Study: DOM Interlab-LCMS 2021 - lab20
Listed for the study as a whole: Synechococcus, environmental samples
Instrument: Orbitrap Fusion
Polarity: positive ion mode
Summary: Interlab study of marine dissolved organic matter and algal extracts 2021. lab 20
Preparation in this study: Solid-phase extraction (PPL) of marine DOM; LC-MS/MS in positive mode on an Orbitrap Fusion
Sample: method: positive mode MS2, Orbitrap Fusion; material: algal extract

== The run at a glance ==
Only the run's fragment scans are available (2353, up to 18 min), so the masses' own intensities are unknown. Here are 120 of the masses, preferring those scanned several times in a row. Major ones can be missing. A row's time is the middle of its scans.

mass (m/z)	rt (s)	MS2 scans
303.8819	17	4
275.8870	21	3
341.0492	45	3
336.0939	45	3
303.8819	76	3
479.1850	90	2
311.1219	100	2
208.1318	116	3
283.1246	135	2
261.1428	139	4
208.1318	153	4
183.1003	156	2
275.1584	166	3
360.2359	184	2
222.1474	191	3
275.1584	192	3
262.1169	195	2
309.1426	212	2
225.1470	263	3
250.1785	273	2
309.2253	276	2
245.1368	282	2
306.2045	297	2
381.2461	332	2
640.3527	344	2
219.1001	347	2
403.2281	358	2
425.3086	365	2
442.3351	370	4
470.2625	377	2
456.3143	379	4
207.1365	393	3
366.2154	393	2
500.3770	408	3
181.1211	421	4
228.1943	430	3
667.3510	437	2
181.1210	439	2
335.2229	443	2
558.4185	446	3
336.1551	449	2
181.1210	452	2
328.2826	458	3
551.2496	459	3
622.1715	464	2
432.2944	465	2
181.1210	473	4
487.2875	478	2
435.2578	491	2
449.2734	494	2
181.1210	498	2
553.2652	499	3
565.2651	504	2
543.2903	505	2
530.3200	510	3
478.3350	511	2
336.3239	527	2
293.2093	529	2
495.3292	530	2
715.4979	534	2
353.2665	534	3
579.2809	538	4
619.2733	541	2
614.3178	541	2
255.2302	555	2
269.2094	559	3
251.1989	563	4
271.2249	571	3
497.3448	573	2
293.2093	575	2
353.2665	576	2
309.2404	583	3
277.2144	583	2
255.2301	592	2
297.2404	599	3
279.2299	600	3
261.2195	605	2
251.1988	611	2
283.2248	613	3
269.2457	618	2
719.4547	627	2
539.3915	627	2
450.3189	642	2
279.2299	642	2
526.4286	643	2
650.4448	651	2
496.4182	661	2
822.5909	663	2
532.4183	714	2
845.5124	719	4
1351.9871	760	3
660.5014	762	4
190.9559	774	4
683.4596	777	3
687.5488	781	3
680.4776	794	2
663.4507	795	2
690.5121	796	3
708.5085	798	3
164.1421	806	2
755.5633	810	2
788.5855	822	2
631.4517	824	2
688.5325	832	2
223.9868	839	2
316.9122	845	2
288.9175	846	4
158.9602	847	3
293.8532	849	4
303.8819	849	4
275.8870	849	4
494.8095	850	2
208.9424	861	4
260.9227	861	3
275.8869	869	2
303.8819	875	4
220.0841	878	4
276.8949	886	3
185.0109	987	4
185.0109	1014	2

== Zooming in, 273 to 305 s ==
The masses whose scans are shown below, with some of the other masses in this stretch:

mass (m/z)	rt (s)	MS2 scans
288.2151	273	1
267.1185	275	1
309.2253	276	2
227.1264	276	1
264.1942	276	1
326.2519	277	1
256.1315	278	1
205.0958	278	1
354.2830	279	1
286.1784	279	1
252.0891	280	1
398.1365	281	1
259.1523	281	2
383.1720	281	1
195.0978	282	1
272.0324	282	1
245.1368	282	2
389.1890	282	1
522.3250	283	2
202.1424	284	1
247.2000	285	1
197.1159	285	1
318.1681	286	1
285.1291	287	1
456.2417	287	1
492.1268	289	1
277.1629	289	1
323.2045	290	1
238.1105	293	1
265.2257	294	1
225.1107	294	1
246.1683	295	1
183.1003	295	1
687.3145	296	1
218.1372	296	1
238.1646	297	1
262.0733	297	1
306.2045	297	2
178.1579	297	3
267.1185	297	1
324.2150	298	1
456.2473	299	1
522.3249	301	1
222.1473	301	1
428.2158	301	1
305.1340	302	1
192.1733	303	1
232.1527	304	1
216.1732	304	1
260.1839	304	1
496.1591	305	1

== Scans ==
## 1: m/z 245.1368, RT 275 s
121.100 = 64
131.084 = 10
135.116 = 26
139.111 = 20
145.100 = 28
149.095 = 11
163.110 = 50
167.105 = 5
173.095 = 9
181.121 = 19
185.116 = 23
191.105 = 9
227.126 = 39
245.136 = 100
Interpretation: The ion is C12H21O5+. Another ion of the same compound would help confirm this. (p = 0.98)

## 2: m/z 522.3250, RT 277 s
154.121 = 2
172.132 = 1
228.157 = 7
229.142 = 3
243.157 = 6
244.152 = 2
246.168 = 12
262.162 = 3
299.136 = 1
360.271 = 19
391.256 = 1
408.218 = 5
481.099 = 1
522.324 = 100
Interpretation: Mass differences fit C6H10O5 to 360.271. Small ions: 172.132 C9H18NO2+, 154.121 C9H16NO+. Formula candidates: C25H48NO10+, score 0.21. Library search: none.

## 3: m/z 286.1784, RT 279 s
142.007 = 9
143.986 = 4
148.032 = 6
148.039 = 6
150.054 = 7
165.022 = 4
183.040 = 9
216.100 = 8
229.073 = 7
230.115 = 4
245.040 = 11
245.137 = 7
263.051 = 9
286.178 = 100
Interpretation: Mass differences fit C4H8 to 230.115. Formula: undetermined. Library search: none.

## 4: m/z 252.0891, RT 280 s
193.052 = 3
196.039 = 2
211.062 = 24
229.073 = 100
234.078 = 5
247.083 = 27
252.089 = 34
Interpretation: Likely metal adduct ion. (p = 0.65)

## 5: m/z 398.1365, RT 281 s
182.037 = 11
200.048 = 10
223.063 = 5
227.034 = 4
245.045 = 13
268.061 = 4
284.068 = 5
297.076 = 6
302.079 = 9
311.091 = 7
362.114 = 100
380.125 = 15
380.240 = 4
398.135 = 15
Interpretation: Mass differences fit H2O to 380.125, 2 H2O to 362.114. Formula: undetermined. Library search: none.

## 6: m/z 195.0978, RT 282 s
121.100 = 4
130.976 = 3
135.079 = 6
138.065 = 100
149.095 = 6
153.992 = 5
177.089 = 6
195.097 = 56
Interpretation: Small ions: 138.065 C6H8N3O+. Formula: undetermined. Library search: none.

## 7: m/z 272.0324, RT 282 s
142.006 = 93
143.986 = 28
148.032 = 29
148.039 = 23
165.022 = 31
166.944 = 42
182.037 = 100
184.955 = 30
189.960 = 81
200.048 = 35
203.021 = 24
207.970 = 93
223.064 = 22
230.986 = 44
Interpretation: Likely iron adduct ion: FeC10H16O5+. (p = 0.77)

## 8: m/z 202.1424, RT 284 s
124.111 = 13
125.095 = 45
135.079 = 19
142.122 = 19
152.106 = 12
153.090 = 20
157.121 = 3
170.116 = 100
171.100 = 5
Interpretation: The ion is C10H20NO3+. (p = 1.00)

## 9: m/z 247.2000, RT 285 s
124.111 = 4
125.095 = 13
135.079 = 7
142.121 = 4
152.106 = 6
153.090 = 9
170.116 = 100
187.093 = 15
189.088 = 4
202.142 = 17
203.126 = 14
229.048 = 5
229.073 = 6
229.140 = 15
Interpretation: Mass differences fit C2H7N to 202.142. Formula candidates: C12H27N2O3+, score 0.34. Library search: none.

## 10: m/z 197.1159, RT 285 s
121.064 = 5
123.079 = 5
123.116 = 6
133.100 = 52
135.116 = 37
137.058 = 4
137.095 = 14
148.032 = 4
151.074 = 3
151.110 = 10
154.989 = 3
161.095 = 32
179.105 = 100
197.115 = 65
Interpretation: C11H16O3, [M+H]+: Loliolide or an isomer (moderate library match). C1=C2C(C)(C)CC(O)CC2(C)OC1=O

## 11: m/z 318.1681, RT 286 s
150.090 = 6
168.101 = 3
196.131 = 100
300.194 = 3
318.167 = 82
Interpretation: Assigned product ions: 196.131 C11H18NO2+, 150.090 C9H12NO+. The ion is C18H24NO4+. (p = 1.00)

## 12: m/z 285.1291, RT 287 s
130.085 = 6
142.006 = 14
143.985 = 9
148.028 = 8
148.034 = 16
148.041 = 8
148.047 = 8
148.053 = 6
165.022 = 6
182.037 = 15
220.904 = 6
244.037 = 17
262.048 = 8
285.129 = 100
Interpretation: Small ions: 130.085 C6H12NO2+. Formula: undetermined. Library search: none.

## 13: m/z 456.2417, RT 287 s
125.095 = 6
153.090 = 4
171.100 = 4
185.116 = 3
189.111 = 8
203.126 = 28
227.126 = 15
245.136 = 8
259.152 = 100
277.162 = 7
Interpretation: Assigned ions: 259.152 C13H23O5+, 245.136 C12H21O5+, 227.126 C12H19O4+, 203.126 C10H19O4+. Likely formula C19H34O11 ([M+NH4]+, ion C19H38NO11+). (p = 1.00)

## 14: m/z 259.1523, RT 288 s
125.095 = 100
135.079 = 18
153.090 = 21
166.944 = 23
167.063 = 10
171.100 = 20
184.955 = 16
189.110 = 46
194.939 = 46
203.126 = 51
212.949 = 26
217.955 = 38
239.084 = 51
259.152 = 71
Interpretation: Best ion formula, uncertain: C13H23O5+. (p = 0.56)

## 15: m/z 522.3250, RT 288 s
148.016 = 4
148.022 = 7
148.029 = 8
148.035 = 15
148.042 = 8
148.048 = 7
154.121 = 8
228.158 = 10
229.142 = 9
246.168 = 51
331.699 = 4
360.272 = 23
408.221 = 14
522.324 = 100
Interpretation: Mass differences fit C6H10O5 to 360.272. Small ions: 154.121 C9H16NO+. Formula: undetermined. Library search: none.

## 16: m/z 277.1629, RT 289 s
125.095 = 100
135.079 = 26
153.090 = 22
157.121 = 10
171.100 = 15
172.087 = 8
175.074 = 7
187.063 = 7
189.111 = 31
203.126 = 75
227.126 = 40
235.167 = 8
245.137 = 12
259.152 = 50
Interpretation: Likely formula C13H24O6 ([M+H]+, ion C13H25O6+). (p = 0.94).
Possible structures for C13H24O6 [M+H]+ (probability):
9-O-(2,3-dihydroxypropyl) 1-O-methyl nonanedioate, COC(=O)CCCCCCCC(=O)OCC(O)CO (in silico): 0.07
none of these: 0.93

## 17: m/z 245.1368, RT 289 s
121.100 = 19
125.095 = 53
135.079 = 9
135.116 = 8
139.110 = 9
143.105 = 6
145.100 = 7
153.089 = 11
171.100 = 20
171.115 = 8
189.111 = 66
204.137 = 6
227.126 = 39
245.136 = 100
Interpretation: The ion is C12H21O5+. Another ion of the same compound would help confirm this. (p = 0.92)

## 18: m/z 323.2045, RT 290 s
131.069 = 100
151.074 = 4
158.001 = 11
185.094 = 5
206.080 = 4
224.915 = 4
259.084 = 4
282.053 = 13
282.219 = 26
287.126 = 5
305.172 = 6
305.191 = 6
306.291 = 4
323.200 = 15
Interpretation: Small ions: 131.069 C6H11O3+. Formula candidates: C15H31O7+, score 0.71. If right, neutral C15H30O7, [M+H]+. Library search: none.

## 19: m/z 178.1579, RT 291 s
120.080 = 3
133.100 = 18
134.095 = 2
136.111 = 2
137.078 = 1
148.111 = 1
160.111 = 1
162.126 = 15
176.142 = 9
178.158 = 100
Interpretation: Likely formula C12H19N ([M+H]+, ion C12H20N+). (p = 0.98).
Possible structures for C12H19N [M+H]+ (probability):
2,6-Diisopropylaniline, CC(C)c1cccc(C(C)C)c1N: 0.31
none of these: 0.69

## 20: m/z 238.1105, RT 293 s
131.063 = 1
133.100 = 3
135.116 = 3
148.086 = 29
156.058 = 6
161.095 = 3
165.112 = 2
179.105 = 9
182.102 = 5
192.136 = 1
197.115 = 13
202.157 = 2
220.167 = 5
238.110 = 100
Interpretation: Small ions: 165.112 C8H13N4+, 148.086 C8H10N3+, 135.116 C10H15+, 133.100 C10H13+. Formula: undetermined. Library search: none.

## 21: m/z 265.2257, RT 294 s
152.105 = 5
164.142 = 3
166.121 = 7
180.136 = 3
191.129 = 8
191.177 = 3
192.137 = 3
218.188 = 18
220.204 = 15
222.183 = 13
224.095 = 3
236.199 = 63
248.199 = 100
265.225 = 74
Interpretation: The ion is C16H29N2O+. (p = 0.94)

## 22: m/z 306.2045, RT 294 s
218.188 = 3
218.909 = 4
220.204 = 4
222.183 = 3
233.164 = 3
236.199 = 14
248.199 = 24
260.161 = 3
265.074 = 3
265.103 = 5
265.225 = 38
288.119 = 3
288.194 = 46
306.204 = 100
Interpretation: Mass differences fit H2O to 288.194. Likely formula C18H27NO3 ([M+H]+, ion C18H28NO3+). (p = 0.73)

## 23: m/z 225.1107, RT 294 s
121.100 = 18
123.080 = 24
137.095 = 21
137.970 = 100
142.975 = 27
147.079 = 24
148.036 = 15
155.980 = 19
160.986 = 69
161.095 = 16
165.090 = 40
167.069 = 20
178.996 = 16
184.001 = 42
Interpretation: Mass differences fit C2H4O2 to 165.090, CH2O2 + H2O to 161.095. Fragments: 165.090 C10H13O2+, 147.079 C10H11O+, 123.080 C8H11O+. Best ion formula, uncertain: C12H17O4+. Much of the strong signal is not assigned to this ion.

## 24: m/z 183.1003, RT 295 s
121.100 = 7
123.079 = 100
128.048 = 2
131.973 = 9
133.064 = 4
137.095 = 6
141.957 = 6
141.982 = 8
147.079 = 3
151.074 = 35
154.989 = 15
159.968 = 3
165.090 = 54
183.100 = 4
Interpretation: The ion is C10H15O3+. (p = 1.00)

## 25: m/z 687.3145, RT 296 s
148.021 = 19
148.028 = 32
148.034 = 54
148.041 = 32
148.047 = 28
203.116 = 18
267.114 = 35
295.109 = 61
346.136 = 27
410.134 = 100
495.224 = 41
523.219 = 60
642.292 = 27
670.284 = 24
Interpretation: Mass differences fit CH3NO to 642.292. Formula candidates: C41H43N4O6+, score 0.08. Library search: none.

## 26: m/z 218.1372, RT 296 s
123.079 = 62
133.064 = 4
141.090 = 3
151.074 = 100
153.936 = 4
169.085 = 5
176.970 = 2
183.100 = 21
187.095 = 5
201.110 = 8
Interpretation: The ion is C10H20NO4+. (p = 1.00)

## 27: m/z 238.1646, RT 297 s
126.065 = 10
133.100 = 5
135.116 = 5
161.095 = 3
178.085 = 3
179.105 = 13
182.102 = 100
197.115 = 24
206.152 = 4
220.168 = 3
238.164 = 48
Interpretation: Assigned product ions: 182.102 C7H12N5O+, 126.065 C5H8N3O+. Likely formula C11H19N5O ([M+H]+, ion C11H20N5O+). (p = 0.94). Likely class: Triazines.
Possible structures for C11H19N5O [M+H]+ (probability):
COc1nc(NC2CC2)nc(NC(C)(C)C)n1: 0.48
C=CCNc1nc(NC(C)(C)C)nc(OC)n1: 0.09
none of these: 0.43

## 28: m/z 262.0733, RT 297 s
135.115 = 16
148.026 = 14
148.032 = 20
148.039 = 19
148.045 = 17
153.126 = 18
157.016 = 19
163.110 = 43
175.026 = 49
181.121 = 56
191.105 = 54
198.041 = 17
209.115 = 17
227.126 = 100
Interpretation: Formula: undetermined. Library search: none.

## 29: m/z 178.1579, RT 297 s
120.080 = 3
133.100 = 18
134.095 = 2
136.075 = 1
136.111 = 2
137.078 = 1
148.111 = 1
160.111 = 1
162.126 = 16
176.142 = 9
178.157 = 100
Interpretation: Likely formula C12H19N ([M+H]+, ion C12H20N+). (p = 0.98).
Possible structures for C12H19N [M+H]+ (probability):
2,6-Diisopropylaniline, CC(C)c1cccc(C(C)C)c1N: 0.31
none of these: 0.69

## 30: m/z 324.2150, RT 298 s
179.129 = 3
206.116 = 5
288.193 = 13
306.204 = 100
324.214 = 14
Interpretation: Fragment formulas: 306.204 C18H28NO3+, 288.193 C18H26NO2+, 206.116 C12H16NO2+. Likely formula C18H29NO4 ([M+H]+, ion C18H30NO4+). (p = 0.99)

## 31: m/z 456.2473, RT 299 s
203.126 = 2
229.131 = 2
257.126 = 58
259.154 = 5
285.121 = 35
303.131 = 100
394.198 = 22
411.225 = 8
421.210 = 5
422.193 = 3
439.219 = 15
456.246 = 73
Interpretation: Fragment formulas: 394.198 C24H28NO4+, 303.131 C16H19N2O4+, 285.121 C16H17N2O3+, 257.126 C15H17N2O2+. The ion is C25H34N3O5+. (p = 0.99)

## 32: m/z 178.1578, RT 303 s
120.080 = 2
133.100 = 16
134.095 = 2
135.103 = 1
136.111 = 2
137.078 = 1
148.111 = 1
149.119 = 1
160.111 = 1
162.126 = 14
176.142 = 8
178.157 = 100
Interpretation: Assigned ions: 162.126 C11H16N+, 133.100 C10H13+, 120.080 C8H10N+. Likely formula C12H19N ([M+H]+, ion C12H20N+). (p = 0.98).
Possible structures for C12H19N [M+H]+ (probability):
2,6-Diisopropylaniline, CC(C)c1cccc(C(C)C)c1N: 0.31
none of these: 0.69

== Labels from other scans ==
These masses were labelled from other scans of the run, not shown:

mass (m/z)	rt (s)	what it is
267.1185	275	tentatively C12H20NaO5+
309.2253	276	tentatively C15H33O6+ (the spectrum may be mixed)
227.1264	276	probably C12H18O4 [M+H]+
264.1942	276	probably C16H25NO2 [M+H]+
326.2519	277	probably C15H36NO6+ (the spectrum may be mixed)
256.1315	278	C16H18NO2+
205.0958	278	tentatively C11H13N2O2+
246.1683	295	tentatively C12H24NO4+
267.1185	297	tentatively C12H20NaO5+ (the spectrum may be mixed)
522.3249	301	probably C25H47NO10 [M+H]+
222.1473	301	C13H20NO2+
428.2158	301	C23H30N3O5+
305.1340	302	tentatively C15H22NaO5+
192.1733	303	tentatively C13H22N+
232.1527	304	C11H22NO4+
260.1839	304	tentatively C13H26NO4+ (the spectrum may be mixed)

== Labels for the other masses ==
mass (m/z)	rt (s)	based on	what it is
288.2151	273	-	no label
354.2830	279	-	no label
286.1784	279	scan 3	no label
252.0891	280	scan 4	probably a metal adduct ion
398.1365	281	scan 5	no label
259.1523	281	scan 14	tentatively C13H23O5+
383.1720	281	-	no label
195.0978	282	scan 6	no label
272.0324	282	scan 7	probably an iron adduct ion
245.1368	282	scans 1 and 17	probably C12H21O5+
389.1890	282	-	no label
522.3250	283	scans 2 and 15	no label
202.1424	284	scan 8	C10H20NO3+
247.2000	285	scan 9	no label
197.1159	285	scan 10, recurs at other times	tentatively Loliolide or an isomer, C11H16O3 [M+H]+ (perhaps background, or a peak's tail)
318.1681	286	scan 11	C18H24NO4+
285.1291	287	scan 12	no label
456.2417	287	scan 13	probably C19H34O11 [M+NH4]+
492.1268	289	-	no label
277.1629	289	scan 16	probably C13H24O6 [M+H]+
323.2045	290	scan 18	no label
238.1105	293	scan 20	no label
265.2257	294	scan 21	C16H29N2O+
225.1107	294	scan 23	tentatively C12H17O4+ (the spectrum may be mixed)
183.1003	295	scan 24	C10H15O3+
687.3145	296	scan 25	no label
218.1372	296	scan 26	C10H20NO4+
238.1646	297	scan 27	probably C11H19N5O [M+H]+
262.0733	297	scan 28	no label
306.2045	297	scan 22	probably C18H27NO3 [M+H]+
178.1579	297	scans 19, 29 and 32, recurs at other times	probably C12H19N [M+H]+ (perhaps background, or a peak's tail)
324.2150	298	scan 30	probably C18H29NO4 [M+H]+
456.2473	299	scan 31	C25H34N3O5+
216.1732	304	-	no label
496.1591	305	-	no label